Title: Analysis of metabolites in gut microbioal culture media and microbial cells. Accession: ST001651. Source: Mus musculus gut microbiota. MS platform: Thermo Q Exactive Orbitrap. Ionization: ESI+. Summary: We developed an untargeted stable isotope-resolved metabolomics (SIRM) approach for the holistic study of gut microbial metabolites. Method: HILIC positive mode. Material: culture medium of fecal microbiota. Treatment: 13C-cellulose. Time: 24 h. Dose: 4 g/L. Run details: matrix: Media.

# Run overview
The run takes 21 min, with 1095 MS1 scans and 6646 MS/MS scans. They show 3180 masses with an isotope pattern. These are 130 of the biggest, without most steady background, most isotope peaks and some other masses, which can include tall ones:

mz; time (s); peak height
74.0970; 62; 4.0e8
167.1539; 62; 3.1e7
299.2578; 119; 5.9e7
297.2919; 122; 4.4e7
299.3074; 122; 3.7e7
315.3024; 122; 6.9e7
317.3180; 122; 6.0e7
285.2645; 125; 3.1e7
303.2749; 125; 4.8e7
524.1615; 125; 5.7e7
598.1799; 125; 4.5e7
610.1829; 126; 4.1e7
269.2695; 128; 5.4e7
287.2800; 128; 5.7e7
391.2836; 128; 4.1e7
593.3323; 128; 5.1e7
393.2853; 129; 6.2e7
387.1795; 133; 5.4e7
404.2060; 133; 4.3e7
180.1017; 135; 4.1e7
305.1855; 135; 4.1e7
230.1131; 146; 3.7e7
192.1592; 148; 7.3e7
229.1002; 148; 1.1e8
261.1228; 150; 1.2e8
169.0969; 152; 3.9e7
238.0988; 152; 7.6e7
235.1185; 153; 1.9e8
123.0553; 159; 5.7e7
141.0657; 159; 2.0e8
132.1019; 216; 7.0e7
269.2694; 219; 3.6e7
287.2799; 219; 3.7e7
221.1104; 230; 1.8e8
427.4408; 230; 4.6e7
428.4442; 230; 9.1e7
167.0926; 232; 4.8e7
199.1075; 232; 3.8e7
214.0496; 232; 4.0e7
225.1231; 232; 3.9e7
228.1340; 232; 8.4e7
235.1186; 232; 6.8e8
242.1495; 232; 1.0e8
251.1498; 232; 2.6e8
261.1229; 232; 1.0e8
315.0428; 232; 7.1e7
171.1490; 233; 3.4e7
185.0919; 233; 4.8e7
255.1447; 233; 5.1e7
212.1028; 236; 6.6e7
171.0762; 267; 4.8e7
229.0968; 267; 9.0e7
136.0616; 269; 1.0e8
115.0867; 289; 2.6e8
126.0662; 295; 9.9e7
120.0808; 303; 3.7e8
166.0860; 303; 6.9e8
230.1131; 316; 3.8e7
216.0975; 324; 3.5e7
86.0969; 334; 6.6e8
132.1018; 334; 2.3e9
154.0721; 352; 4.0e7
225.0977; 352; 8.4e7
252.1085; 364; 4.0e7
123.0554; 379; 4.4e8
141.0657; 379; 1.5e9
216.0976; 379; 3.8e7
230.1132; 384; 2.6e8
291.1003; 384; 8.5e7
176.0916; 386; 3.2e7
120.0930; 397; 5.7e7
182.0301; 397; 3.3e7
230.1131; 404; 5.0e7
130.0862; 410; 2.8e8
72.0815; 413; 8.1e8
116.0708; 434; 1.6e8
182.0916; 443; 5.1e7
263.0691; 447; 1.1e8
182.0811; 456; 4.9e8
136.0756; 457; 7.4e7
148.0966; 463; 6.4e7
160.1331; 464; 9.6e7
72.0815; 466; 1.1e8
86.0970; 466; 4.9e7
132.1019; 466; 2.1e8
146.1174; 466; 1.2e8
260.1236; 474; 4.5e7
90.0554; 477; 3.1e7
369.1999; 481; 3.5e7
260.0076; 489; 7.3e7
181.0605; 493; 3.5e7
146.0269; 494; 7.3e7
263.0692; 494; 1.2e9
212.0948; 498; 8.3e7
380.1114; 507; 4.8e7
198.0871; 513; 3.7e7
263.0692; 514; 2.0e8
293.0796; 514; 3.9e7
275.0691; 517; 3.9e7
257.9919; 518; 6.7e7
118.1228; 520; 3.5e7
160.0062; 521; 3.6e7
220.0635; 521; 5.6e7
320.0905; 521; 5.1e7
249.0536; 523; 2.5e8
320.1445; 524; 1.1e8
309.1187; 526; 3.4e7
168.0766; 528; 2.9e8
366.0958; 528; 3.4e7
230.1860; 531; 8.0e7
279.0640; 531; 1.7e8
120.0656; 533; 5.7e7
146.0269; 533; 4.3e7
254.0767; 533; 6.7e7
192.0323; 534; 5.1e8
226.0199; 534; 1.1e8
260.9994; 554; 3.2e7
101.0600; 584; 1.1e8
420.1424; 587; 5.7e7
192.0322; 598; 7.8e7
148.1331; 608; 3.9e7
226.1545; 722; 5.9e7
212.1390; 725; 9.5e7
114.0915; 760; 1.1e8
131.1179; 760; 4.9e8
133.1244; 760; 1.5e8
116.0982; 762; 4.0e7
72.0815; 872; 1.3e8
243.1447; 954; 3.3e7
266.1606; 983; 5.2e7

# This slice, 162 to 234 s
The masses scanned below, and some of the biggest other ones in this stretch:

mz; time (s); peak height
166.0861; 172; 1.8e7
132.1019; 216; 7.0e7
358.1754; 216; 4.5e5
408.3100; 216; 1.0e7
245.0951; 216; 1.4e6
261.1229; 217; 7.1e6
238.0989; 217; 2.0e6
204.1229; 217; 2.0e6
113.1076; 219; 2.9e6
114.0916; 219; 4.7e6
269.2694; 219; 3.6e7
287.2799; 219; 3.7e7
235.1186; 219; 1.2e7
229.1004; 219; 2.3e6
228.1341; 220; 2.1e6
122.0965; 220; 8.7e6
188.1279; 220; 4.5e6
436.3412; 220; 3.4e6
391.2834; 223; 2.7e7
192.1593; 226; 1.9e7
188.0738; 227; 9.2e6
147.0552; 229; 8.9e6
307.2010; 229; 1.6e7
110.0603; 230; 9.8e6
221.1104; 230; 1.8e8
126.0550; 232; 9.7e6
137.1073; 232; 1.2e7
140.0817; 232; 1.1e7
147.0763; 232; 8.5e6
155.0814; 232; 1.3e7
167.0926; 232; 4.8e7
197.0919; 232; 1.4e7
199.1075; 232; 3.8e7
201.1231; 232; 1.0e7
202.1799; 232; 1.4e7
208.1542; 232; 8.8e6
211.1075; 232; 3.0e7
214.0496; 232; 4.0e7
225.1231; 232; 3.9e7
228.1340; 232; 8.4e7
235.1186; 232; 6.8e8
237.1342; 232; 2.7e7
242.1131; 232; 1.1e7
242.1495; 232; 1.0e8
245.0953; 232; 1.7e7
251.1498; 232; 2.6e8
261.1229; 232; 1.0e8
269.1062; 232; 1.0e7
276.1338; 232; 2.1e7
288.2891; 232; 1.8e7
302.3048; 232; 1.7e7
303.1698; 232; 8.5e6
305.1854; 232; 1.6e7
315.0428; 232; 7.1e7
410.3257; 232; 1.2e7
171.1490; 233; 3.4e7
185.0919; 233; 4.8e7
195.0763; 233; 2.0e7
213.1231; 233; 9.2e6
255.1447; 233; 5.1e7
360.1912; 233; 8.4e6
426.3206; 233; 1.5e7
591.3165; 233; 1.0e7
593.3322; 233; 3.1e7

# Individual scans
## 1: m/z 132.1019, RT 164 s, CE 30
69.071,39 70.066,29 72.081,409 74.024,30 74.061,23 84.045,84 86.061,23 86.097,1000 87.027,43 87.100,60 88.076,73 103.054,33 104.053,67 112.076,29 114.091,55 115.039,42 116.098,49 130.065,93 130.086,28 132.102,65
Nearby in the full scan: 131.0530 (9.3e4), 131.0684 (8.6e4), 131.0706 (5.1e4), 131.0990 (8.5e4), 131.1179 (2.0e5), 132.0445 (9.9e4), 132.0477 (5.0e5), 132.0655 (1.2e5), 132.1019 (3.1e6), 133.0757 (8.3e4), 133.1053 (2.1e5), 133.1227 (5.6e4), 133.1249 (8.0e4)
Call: Composition C6H14NO2+; not identified further. (p = 1.00).
Annotated peaks:
- 72.081 C4H10N+ (loss of C2H4O2)
- 84.045 C4H6NO+
- 86.097 C5H12N+ (loss of CH2O2)
- 88.076 C4H10NO+ (loss of C2H4O)
- 114.091 C6H12NO+ (loss of H2O)
- 132.102 precursor

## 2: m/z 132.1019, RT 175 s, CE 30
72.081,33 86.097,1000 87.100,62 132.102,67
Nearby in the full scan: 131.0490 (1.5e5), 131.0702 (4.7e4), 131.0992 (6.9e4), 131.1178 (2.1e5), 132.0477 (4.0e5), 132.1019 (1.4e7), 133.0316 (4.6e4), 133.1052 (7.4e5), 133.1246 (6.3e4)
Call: Tentatively Leucine, CC(C)CC(N)C(=O)O or a related isomer (C6H13NO2, [M+H]+). (p = 0.54). Class: Carboxylic acids and derivatives.
Structure candidates for C6H13NO2 [M+H]+, most likely first:
- Leucine, CC(C)CC(N)C(=O)O, p=0.27
- Isoleucine, CCC(C)C(N)C(=O)O, p=0.09
- none of these, p=0.64
Annotated peaks:
- 86.097 C5H12N+ (loss of CH2O2)
- 132.102 precursor

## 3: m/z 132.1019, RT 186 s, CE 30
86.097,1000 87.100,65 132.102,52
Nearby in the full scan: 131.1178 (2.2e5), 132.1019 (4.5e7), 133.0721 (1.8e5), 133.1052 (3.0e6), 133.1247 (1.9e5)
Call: Ion C6H14NO2+, likely [M+H]+ of C6H13NO2; structure open. (p = 0.99).
Structure candidates for C6H13NO2 [M+H]+, most likely first:
- Leucine, CC(C)CC(N)C(=O)O, p=0.38
- Isoleucine, CCC(C)C(N)C(=O)O, p=0.09
- none of these, p=0.53
Annotated peaks:
- 86.097 C5H12N+ (loss of CH2O2)
- 132.102 precursor

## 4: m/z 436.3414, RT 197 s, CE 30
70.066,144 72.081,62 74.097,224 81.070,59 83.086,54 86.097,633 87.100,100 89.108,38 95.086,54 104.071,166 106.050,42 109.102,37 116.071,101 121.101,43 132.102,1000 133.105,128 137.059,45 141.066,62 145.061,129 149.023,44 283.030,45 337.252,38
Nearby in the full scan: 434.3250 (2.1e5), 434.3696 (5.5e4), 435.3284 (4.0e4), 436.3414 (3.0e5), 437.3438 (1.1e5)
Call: Best ion formula, uncertain: C26H46NO4+. (p = 0.79).
Annotated peaks:
- 70.066 C4H8N+
- 72.081 C4H10N+
- 74.097 C4H12N+
- 81.070 C6H9+
- 83.086 C6H11+
- 86.097 C5H12N+
- 95.086 C7H11+
- 104.071 C4H10NO2+
- 106.050 C3H8NO3+
- 116.071 C5H10NO2+
- 121.101 C9H13+
- 132.102 C6H14NO2+
- 137.059 C8H9O2+
- 149.023 C8H5O3+

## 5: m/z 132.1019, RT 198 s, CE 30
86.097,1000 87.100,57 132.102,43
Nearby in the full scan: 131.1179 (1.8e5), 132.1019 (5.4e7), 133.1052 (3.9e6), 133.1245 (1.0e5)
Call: Ion C6H14NO2+, likely [M+H]+ of C6H13NO2; structure open. (p = 0.81).
Structure candidates for C6H13NO2 [M+H]+, most likely first:
- Leucine, CC(C)CC(N)C(=O)O, p=0.18
- Isoleucine, CCC(C)C(N)C(=O)O, p=0.06
- none of these, p=0.76
Annotated peaks:
- 86.097 C5H12N+ (loss of CH2O2)
- 132.102 precursor

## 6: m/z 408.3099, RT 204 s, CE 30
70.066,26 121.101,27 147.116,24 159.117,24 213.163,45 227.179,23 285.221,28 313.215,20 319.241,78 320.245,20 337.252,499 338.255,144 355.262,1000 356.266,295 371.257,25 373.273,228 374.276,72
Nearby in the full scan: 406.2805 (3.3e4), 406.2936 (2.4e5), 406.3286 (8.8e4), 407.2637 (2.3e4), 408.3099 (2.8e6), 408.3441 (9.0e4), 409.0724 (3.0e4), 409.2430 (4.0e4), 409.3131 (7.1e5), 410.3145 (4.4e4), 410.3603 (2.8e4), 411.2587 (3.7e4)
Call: Tentatively 7alpha-hydroxy-3-oxo-5beta-cholan-24-oate, CC(CCC(=O)O)C1CCC2C3C(O)CC4CC(=O)CCC4(C)C3CCC12C or a related isomer (C24H38O4, [M+NH4]+). (p = 0.67).
Structure candidates for C24H38O4 [M+NH4]+, most likely first:
- 7alpha-hydroxy-3-oxo-5beta-cholan-24-oate, CC(CCC(=O)O)C1CCC2C3C(O)CC4CC(=O)CCC4(C)C3CCC12C, p=0.32
- 12alpha-hydroxy-3-oxo-5beta-cholan-24-oate, CC(CCC(=O)O)C1CCC2C3CCC4CC(=O)CCC4(C)C3CC(O)C12C, p=0.24
- 3beta-Hydroxy-11-oxo-5beta-cholan-24-oic Acid, CC(CCC(=O)O)C1CCC2C3CCC4CC(O)CCC4(C)C3C(=O)CC12C, p=0.06
- CC(CCC(=O)O)C1CCC2C3CC(=O)C4CC(O)CCC4(C)C3CCC12C, p=0.05
- none of these, p=0.33
Annotated peaks:
- 213.163 C16H21+
- 319.241 C24H31+
- 337.252 C24H33O+
- 355.262 C24H35O2+ (loss of 2 H2O + NH3)
- 373.273 C24H37O3+ (loss of H2O + NH3)

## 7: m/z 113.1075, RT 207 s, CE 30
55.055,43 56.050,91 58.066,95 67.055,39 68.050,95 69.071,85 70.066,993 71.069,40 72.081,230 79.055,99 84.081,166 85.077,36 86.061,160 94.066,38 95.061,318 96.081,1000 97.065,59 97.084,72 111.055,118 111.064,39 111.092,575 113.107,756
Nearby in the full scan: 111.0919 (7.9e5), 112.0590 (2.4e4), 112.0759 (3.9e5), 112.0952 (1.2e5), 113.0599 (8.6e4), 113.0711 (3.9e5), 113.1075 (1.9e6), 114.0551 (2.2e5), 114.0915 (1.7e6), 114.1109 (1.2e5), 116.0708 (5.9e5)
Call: Composition C6H13N2+; not identified further. (p = 0.98).
Annotated peaks:
- 55.055 C4H7+ (loss of C2H6N2)
- 56.050 C3H6N+ (loss of C3H7N)
- 58.066 C3H8N+ (loss of C3H5N)
- 68.050 C4H6N+ (loss of C2H7N)
- 69.071 C5H9+ (loss of CH4N2)
- 70.066 C4H8N+ (loss of C2H5N)
- 72.081 C4H10N+ (loss of C2H3N)
- 84.081 C5H10N+ (loss of CH3N)
- 96.081 C6H10N+ (loss of NH3)
- 113.107 precursor

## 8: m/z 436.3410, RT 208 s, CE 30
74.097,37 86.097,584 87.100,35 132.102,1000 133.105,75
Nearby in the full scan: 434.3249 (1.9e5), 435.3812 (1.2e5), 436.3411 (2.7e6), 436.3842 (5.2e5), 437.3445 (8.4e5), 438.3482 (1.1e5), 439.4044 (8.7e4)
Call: Best ion formula, uncertain: C26H46NO4+. (p = 0.79).
Annotated peaks:
- 86.097 C5H12N+
- 132.102 C6H14NO2+

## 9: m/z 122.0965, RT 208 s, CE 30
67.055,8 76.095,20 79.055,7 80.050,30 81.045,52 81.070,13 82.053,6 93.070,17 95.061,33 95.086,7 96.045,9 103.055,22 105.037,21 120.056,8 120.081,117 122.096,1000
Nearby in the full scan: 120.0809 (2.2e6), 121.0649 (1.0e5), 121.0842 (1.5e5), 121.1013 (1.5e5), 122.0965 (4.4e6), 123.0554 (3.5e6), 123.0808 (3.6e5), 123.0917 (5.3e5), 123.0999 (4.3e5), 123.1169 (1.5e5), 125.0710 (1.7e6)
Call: Ion C8H12N+, likely [M+H]+ of C8H11N; structure open.

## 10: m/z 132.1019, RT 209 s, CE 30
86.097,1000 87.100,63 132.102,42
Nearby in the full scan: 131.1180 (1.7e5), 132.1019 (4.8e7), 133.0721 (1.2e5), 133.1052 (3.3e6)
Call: Ion C6H14NO2+, likely [M+H]+ of C6H13NO2; structure open. (p = 0.99). Class: Carboxylic acids and derivatives.
Structure candidates for C6H13NO2 [M+H]+, most likely first:
- Leucine, CC(C)CC(N)C(=O)O, p=0.38
- Isoleucine, CCC(C)C(N)C(=O)O, p=0.09
- none of these, p=0.53
Annotated peaks:
- 86.097 C5H12N+ (loss of CH2O2)
- 132.102 precursor

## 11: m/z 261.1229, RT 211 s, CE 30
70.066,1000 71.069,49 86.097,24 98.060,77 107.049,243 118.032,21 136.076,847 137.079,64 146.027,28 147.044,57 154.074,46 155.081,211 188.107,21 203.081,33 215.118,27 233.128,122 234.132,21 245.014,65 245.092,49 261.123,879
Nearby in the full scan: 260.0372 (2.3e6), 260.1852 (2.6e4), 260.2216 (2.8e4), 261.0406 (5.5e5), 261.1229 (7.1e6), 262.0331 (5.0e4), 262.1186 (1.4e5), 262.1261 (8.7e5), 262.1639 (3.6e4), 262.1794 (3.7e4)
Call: [M+H]+ of cyclo(tyrosyl-prolyl) (C14H16N2O3); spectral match. O=C1C(Cc2ccc(O)cc2)N=C(O)C2CCCN12.
Annotated peaks:
- 70.066 C4H8N+ pyrrolinium (proline/pyrrolidine immonium)
- 98.060 C5H8NO+
- 107.049 C7H7O+ hydroxybenzyl
- 136.076 C8H10NO+ tyrosine immonium
- 147.044 C9H7O2+
- 155.081 C7H11N2O2+ (piece *C1N=C(O)C2CCCN2C1=O)
- 188.107 C12H14NO+ (loss of C2H3NO2)
- 233.128 C13H17N2O2+ (loss of CO)
- 261.123 precursor

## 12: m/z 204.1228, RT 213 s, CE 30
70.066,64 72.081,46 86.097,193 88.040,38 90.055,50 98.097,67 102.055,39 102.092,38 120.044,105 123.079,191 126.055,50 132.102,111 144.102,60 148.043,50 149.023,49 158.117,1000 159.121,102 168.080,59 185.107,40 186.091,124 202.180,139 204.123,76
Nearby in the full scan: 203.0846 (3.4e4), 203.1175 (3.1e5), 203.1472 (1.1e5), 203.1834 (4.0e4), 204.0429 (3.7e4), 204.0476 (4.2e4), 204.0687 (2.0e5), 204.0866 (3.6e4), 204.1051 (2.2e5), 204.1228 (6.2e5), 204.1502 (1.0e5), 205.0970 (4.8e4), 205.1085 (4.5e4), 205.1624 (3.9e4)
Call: Composition C9H18NO4+; not identified further. (p = 1.00).
Annotated peaks:
- 70.066 C4H8N+
- 72.081 C4H10N+
- 86.097 C5H12N+
- 90.055 C3H8NO2+
- 98.097 C6H12N+
- 120.044 C7H6NO+
- 126.055 C6H8NO2+
- 132.102 C6H14NO2+ (loss of C3H4O2)
- 144.102 C7H14NO2+ (loss of C2H4O2)
- 158.117 C8H16NO2+ (loss of CH2O2)
- 204.123 precursor

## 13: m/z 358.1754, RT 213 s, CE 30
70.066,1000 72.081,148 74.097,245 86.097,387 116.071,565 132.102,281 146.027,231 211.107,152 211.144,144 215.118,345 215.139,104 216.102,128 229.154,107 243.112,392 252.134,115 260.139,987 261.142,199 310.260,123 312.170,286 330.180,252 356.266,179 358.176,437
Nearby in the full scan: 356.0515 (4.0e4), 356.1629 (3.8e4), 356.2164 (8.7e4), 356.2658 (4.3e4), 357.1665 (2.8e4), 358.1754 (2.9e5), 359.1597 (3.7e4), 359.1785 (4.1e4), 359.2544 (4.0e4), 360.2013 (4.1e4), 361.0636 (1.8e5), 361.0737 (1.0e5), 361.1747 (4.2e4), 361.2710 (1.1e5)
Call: Best ion formula, uncertain: C19H24N3O4+. (p = 0.79).
Annotated peaks:
- 70.066 C4H8N+
- 72.081 C4H10N+
- 74.097 C4H12N+
- 86.097 C5H12N+
- 116.071 C5H10NO2+
- 132.102 C6H14NO2+
- 211.107 C10H15N2O3+
- 211.144 C11H19N2O2+
- 215.118 C13H15N2O+
- 215.139 C10H19N2O3+
- 216.102 C13H14NO2+
- 243.112 C14H15N2O2+
- 252.134 C12H18N3O3+
- 260.139 C14H18N3O2+ (loss of C5H6O2)
- 312.170 C18H22N3O2+ (loss of CH2O2)
- 330.180 C18H24N3O3+ (loss of CO)
- 358.176 precursor

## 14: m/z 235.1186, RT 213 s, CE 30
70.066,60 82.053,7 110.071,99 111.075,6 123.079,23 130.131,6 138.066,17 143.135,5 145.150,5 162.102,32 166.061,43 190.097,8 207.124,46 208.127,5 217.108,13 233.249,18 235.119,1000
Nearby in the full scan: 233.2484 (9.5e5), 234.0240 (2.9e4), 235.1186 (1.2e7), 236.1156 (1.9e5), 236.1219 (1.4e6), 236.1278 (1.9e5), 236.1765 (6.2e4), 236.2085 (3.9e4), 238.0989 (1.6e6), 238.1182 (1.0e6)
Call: C11H14N4O2, seen as [M+H]+. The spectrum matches Cyclo(his-pro), O=C1NC(Cc2cnc[nH]2)C(=O)N2CCCC12 (MSI level 2).
Annotated peaks:
- 70.066 C4H8N+ pyrrolinium (proline/pyrrolidine immonium)
- 110.071 C5H8N3+ histidine immonium
- 138.066 C6H8N3O+ (loss of C5H7NO)
- 162.102 C9H12N3+ (loss of C2H3NO2)
- 166.061 C7H8N3O2+ (loss of C4H7N)
- 190.097 C10H12N3O+ (loss of CH3NO)
- 207.124 C10H15N4O+ (loss of CO)
- 217.108 C11H13N4O+ (loss of H2O)
- 235.119 precursor

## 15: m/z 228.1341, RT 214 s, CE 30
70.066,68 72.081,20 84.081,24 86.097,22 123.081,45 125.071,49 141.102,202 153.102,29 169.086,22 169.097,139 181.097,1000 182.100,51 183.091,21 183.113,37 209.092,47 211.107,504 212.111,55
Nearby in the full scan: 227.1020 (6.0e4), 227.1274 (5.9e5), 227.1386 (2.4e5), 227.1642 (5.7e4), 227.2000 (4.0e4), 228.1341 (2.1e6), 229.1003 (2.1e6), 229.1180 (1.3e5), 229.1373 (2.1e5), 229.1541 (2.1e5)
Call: Ion C10H18N3O3+, likely [M+NH4]+ of C10H14N2O3; structure open. (p = 0.88). Class: Carboxylic acids and derivatives.
Annotated peaks:
- 70.066 C4H8N+
- 123.081 C8H11O+
- 125.071 C6H9N2O+
- 141.102 C7H13N2O+ (loss of C3H5NO2)
- 169.097 C8H13N2O2+ (loss of C2H5NO)
- 181.097 C9H13N2O2+ (loss of CH5NO)
- 211.107 C10H15N2O3+ (loss of NH3)

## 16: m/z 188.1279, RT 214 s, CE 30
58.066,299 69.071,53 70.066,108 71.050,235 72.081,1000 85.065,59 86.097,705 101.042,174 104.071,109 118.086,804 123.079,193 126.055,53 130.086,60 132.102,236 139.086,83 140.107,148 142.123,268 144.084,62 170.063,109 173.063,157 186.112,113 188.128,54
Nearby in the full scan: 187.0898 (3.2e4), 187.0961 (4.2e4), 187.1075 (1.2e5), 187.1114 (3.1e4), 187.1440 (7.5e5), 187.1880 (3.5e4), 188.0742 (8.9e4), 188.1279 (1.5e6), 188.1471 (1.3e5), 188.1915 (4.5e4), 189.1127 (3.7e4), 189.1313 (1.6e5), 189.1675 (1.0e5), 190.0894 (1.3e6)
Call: Level 3: related to the [M+H]+ ion of a known compound, CCCC(NC(=O)CC)C(=O)O, with +CH2 (+14.0157 Da). Likely C9H17NO3, observed as [M+H]+. The formula is firmer than the structure.
Annotated peaks:
- 58.066 C3H8N+
- 69.071 C5H9+
- 71.050 C4H7O+
- 72.081 C4H10N+
- 85.065 C5H9O+
- 86.097 C5H12N+
- 104.071 C4H10NO2+ (loss of C5H8O)
- 118.086 C5H12NO2+ (loss of C4H6O)
- 132.102 C6H14NO2+ (loss of C3H4O)
- 142.123 C8H16NO+ (loss of CH2O2)
- 188.128 precursor

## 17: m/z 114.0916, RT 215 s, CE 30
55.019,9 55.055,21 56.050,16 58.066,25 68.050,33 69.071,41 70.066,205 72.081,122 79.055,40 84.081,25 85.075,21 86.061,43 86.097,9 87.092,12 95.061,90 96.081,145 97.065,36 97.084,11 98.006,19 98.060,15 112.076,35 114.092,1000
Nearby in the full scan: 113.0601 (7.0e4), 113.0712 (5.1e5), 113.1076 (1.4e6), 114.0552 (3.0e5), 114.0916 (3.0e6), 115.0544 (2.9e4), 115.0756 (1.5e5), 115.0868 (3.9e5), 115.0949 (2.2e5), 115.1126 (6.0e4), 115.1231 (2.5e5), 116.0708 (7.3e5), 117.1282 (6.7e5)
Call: Composition C6H12NO+; not identified further. (p = 1.00).
Annotated peaks:
- 55.019 C3H3O+ (loss of C3H9N)
- 55.055 C4H7+ (loss of C2H5NO)
- 56.050 C3H6N+ (loss of C3H6O)
- 58.066 C3H8N+ (loss of C3H4O)
- 68.050 C4H6N+ (loss of C2H6O)
- 69.071 C5H9+ (loss of CH3NO)
- 70.066 C4H8N+ (loss of C2H4O)
- 72.081 C4H10N+ (loss of C2H2O)
- 79.055 C6H7+ (loss of H2O + NH3)
- 84.081 C5H10N+ (loss of CH2O)
- 86.061 C4H8NO+ (loss of C2H4)
- 86.097 C5H12N+ (loss of CO)
- 96.081 C6H10N+ (loss of H2O)
- 97.065 C6H9O+ (loss of NH3)
- 98.060 C5H8NO+ (loss of CH4)
- 114.092 precursor

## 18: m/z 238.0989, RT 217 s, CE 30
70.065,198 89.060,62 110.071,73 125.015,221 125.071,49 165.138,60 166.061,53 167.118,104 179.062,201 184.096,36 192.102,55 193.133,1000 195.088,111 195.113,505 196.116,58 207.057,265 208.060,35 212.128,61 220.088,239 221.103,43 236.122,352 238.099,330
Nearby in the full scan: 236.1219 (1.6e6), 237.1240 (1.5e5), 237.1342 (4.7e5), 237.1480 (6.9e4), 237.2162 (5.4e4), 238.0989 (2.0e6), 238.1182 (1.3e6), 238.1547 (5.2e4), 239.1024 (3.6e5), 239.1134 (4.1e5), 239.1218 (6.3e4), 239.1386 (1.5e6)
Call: Best ion formula, uncertain: C13H17ClNO+. This spectrum alone may not be enough to confirm it. Some main peaks are unassigned, so the spectrum may be mixed.

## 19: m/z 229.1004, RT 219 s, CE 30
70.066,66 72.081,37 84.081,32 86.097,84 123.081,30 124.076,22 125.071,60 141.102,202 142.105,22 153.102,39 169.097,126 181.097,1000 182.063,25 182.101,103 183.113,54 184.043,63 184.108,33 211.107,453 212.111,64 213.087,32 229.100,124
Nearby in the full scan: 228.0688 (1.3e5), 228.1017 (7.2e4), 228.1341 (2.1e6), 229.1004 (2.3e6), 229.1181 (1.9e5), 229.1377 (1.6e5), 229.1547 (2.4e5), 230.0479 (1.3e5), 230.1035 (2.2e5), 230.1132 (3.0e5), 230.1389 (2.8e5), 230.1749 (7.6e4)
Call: Ion C10H17N2O2S+, likely [M+H]+ of C10H16N2O2S; structure open. (p = 0.97).
Structure candidates for C10H16N2O2S [M+H]+, most likely first:
- cyclo(methionylpropyl), CSCCC1NC(=O)C2CCCN2C1=O, p=0.31
- none of these, p=0.69
Annotated peaks:
- 70.066 C4H8N+
- 86.097 C5H12N+
- 125.071 C6H9N2O+
- 141.102 C7H13N2O+ (loss of C3H4OS)
- 169.097 C8H13N2O2+ (loss of C2H4S)
- 181.097 C9H13N2O2+ (loss of CH4S)
- 183.113 C9H15N2O2+ (loss of CH2S)
- 184.043 C8H10NO2S+ (loss of C2H7N)
- 229.100 precursor

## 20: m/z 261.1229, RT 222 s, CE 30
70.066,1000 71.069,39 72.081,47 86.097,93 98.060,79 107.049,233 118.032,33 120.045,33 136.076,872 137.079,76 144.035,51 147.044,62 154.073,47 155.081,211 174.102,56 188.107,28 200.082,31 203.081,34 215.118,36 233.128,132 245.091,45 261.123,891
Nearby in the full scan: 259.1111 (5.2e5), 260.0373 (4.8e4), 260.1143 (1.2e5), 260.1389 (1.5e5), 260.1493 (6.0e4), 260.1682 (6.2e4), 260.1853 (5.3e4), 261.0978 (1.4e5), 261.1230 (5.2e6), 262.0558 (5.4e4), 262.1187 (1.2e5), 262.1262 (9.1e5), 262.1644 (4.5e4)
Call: [M+H]+ of C14H16N2O3. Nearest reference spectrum cyclo(tyrosyl-prolyl), O=C1C(Cc2ccc(O)cc2)N=C(O)C2CCCN12; the fit is partial, so an isomer is as likely.
Annotated peaks:
- 70.066 C4H8N+
- 98.060 C5H8NO+
- 107.049 C7H7O+
- 136.076 C8H10NO+
- 147.044 C9H7O2+
- 155.081 C7H11N2O2+
- 188.107 C12H14NO+ (loss of C2H3NO2)
- 233.128 C13H17N2O2+ (loss of CO)
- 261.123 precursor

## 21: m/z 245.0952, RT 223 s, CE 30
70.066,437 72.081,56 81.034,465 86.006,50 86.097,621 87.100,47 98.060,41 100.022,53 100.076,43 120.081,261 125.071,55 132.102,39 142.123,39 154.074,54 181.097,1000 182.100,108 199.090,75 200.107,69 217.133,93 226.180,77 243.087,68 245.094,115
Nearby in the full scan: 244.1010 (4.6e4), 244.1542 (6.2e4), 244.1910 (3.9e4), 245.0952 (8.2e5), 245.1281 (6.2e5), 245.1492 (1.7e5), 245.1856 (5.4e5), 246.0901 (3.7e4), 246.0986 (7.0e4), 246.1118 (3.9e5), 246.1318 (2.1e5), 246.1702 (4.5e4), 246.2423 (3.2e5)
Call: Ion C10H17N2O3S+, likely [M+H]+ of C10H16N2O3S; structure open. (p = 0.77) The spectrum may be mixed.
Structure candidates for C10H16N2O3S [M+H]+, most likely first:
- Cyclo(L-Pro-OMet), C[S+]([O-])CCC1NC(=O)C2CCCN2C1=O, p=0.20
- none of these, p=0.80
Annotated peaks:
- 70.066 C4H8N+
- 72.081 C4H10N+
- 81.034 C5H5O+
- 86.006 C3H4NS+
- 86.097 C5H12N+
- 98.060 C5H8NO+
- 100.022 C4H6NS+
- 100.076 C5H10NO+
- 120.081 C8H10N+
- 125.071 C6H9N2O+
- 181.097 C9H13N2O2+ (loss of CH4OS)
- 199.090 C9H15N2OS+ (loss of CH2O2)
- 245.094 precursor

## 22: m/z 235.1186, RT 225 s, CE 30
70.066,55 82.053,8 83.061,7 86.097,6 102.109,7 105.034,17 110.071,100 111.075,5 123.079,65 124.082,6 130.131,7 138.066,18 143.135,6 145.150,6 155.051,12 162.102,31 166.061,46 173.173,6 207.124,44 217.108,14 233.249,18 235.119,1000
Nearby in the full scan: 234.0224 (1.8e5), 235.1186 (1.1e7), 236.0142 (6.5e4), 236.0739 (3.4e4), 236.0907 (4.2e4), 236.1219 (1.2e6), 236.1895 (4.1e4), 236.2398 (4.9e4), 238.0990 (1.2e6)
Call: Level 3: C11H14N4O2 | [M+H]+ | Cyclo(his-pro) or isomer | O=C1NC(Cc2cnc[nH]2)C(=O)N2CCCC12.
Annotated peaks:
- 70.066 C4H8N+
- 110.071 C5H8N3+
- 138.066 C6H8N3O+ (loss of C5H7NO)
- 162.102 C9H12N3+ (loss of C2H3NO2)
- 166.061 C7H8N3O2+ (loss of C4H7N)
- 207.124 C10H15N4O+ (loss of CO)
- 217.108 C11H13N4O+ (loss of H2O)
- 235.119 precursor

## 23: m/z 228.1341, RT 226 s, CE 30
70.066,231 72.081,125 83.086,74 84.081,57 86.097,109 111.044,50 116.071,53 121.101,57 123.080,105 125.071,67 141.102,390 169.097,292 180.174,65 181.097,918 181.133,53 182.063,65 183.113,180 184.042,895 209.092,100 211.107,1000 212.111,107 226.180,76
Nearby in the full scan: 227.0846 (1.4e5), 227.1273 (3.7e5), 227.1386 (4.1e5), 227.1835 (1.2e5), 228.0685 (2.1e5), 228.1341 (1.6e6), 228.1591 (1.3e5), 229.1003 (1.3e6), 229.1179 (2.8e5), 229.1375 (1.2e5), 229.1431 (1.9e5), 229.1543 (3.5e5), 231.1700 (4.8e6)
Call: Ion C10H18N3O3+, likely [M+NH4]+ of C10H14N2O3; structure open. (p = 0.83). Class: Carboxylic acids and derivatives.
Annotated peaks:
- 70.066 C4H8N+
- 72.081 C4H10N+
- 83.086 C6H11+
- 84.081 C5H10N+
- 86.097 C5H12N+
- 111.044 C6H7O2+
- 116.071 C5H10NO2+
- 121.101 C9H13+
- 123.080 C8H11O+
- 125.071 C6H9N2O+
- 141.102 C7H13N2O+ (loss of C3H5NO2)
- 169.097 C8H13N2O2+ (loss of C2H5NO)
- 181.097 C9H13N2O2+ (loss of CH5NO)
- 183.113 C9H15N2O2+ (loss of CH3NO)
- 211.107 C10H15N2O3+ (loss of NH3)

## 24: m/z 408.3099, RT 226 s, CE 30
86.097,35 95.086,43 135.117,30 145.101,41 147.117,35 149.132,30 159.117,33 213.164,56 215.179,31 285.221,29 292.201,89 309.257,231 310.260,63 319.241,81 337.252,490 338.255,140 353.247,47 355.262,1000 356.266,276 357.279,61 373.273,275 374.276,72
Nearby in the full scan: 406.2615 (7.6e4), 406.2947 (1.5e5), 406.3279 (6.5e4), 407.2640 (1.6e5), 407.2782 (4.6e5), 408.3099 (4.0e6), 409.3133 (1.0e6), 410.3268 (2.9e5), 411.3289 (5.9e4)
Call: Tentatively 7alpha-hydroxy-3-oxo-5beta-cholan-24-oate, CC(CCC(=O)O)C1CCC2C3C(O)CC4CC(=O)CCC4(C)C3CCC12C or a related isomer (C24H38O4, [M+NH4]+). (p = 0.66).
Annotated peaks:
- 95.086 C7H11+
- 145.101 C11H13+
- 213.164 C16H21+
- 309.257 C23H33+
- 319.241 C24H31+
- 337.252 C24H33O+
- 355.262 C24H35O2+ (loss of 2 H2O + NH3)
- 373.273 C24H37O3+ (loss of H2O + NH3)

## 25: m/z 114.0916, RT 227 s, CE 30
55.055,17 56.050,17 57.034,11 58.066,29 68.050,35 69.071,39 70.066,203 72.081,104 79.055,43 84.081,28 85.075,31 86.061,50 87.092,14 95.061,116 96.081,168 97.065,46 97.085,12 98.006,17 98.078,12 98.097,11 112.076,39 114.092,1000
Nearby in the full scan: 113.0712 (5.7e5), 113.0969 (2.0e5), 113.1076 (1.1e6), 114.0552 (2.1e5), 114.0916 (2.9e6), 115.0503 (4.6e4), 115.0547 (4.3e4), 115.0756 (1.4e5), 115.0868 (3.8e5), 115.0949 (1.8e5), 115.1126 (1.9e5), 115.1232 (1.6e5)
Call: Ion C6H12NO+, likely [M+H]+ of C6H11NO; structure open. (p = 0.73).
Annotated peaks:
- 55.055 C4H7+ (loss of C2H5NO)
- 56.050 C3H6N+ (loss of C3H6O)
- 57.034 C3H5O+ (loss of C3H7N)
- 58.066 C3H8N+ (loss of C3H4O)
- 68.050 C4H6N+ (loss of C2H6O)
- 69.071 C5H9+ (loss of CH3NO)
- 70.066 C4H8N+ (loss of C2H4O)
- 72.081 C4H10N+ (loss of C2H2O)
- 79.055 C6H7+ (loss of H2O + NH3)
- 84.081 C5H10N+ (loss of CH2O)
- 86.061 C4H8NO+ (loss of C2H4)
- 96.081 C6H10N+ (loss of H2O)
- 97.065 C6H9O+ (loss of NH3)
- 114.092 precursor

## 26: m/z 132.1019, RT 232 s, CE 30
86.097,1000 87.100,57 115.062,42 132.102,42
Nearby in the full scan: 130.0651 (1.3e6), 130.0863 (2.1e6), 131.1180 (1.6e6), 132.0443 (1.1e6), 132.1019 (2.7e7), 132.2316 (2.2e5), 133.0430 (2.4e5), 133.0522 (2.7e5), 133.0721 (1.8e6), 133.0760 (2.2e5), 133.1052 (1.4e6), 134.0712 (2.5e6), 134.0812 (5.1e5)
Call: Ion C6H14NO2+, likely [M+H]+ of C6H13NO2; structure open. (p = 0.99).
Structure candidates for C6H13NO2 [M+H]+, most likely first:
- 2-(propylamino)propanoic acid, CCCNC(C)C(=O)O, p=0.10
- Leucine, CC(C)CC(N)C(=O)O, p=0.09
- none of these, p=0.81
Annotated peaks:
- 86.097 C5H12N+ (loss of CH2O2)
- 132.102 precursor

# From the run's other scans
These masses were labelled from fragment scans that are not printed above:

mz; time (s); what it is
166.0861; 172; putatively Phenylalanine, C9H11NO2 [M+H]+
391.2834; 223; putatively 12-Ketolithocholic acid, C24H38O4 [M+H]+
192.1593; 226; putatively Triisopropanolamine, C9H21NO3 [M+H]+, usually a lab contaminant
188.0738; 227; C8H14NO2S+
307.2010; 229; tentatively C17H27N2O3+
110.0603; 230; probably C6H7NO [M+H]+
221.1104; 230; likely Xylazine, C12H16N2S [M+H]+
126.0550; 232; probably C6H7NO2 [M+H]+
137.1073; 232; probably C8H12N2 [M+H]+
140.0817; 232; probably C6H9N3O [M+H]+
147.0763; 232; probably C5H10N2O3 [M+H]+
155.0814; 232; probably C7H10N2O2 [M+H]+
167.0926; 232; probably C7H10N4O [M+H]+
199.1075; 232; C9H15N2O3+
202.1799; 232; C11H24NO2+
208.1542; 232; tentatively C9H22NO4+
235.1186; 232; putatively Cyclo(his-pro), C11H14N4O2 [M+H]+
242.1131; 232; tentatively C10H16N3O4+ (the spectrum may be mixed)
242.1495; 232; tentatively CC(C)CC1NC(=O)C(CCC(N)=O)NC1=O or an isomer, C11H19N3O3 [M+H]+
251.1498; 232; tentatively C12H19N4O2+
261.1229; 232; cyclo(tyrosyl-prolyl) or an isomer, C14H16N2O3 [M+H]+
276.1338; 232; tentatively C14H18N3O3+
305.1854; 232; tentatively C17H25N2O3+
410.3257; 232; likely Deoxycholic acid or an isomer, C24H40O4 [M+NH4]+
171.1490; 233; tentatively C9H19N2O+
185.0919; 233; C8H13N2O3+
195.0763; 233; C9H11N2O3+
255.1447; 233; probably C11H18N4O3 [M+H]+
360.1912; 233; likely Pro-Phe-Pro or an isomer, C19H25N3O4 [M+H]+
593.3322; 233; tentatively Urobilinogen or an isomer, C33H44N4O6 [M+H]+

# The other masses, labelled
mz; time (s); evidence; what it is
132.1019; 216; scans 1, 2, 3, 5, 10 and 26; tentatively Leucine or an isomer, C6H13NO2 [M+H]+
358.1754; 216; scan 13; tentatively C19H24N3O4+
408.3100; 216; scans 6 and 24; tentatively 7alpha-hydroxy-3-oxo-5beta-cholan-24-oate or an isomer, C24H38O4 [M+NH4]+
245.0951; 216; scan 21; probably C10H16N2O3S [M+H]+ (the spectrum may be mixed)
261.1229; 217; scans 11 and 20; putatively cyclo(tyrosyl-prolyl), C14H16N2O3 [M+H]+
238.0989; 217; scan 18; tentatively C13H17ClNO+ (the spectrum may be mixed)
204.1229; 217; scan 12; C9H18NO4+
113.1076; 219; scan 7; C6H13N2+
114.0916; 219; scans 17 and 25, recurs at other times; probably C6H11NO [M+H]+ (perhaps background, or a peak's tail)
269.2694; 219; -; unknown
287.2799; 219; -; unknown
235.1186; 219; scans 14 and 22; putatively Cyclo(his-pro), C11H14N4O2 [M+H]+
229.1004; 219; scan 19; probably C10H16N2O2S [M+H]+
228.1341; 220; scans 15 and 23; probably C10H14N2O3 [M+NH4]+
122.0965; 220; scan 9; probably C8H11N [M+H]+
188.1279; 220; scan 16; probably C9H17NO3 [M+H]+
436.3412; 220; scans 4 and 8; tentatively C26H46NO4+
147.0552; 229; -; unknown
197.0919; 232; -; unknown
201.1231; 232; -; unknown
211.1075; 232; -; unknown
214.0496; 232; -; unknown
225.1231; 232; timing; probably [M+H-NH3]+ of the molecule that gives 242.1495 (tentatively CC(C)CC1NC(=O)C(CCC(N)=O)NC1=O or an isomer)
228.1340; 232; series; probably a PEG-type polymer or detergent, in a series 44.026 Da apart in neutral mass
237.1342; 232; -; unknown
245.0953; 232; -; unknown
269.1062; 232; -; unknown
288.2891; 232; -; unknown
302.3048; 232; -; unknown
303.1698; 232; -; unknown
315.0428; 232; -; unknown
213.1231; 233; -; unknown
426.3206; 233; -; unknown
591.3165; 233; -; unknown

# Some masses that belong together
- At 232 s, 2 masses probably come from one molecule, tentatively CC(C)CC1NC(=O)C(CCC(N)=O)NC1=O or an isomer (C11H19N3O3): 242.1495 [M+H]+ and 225.1231 [M+H-NH3]+.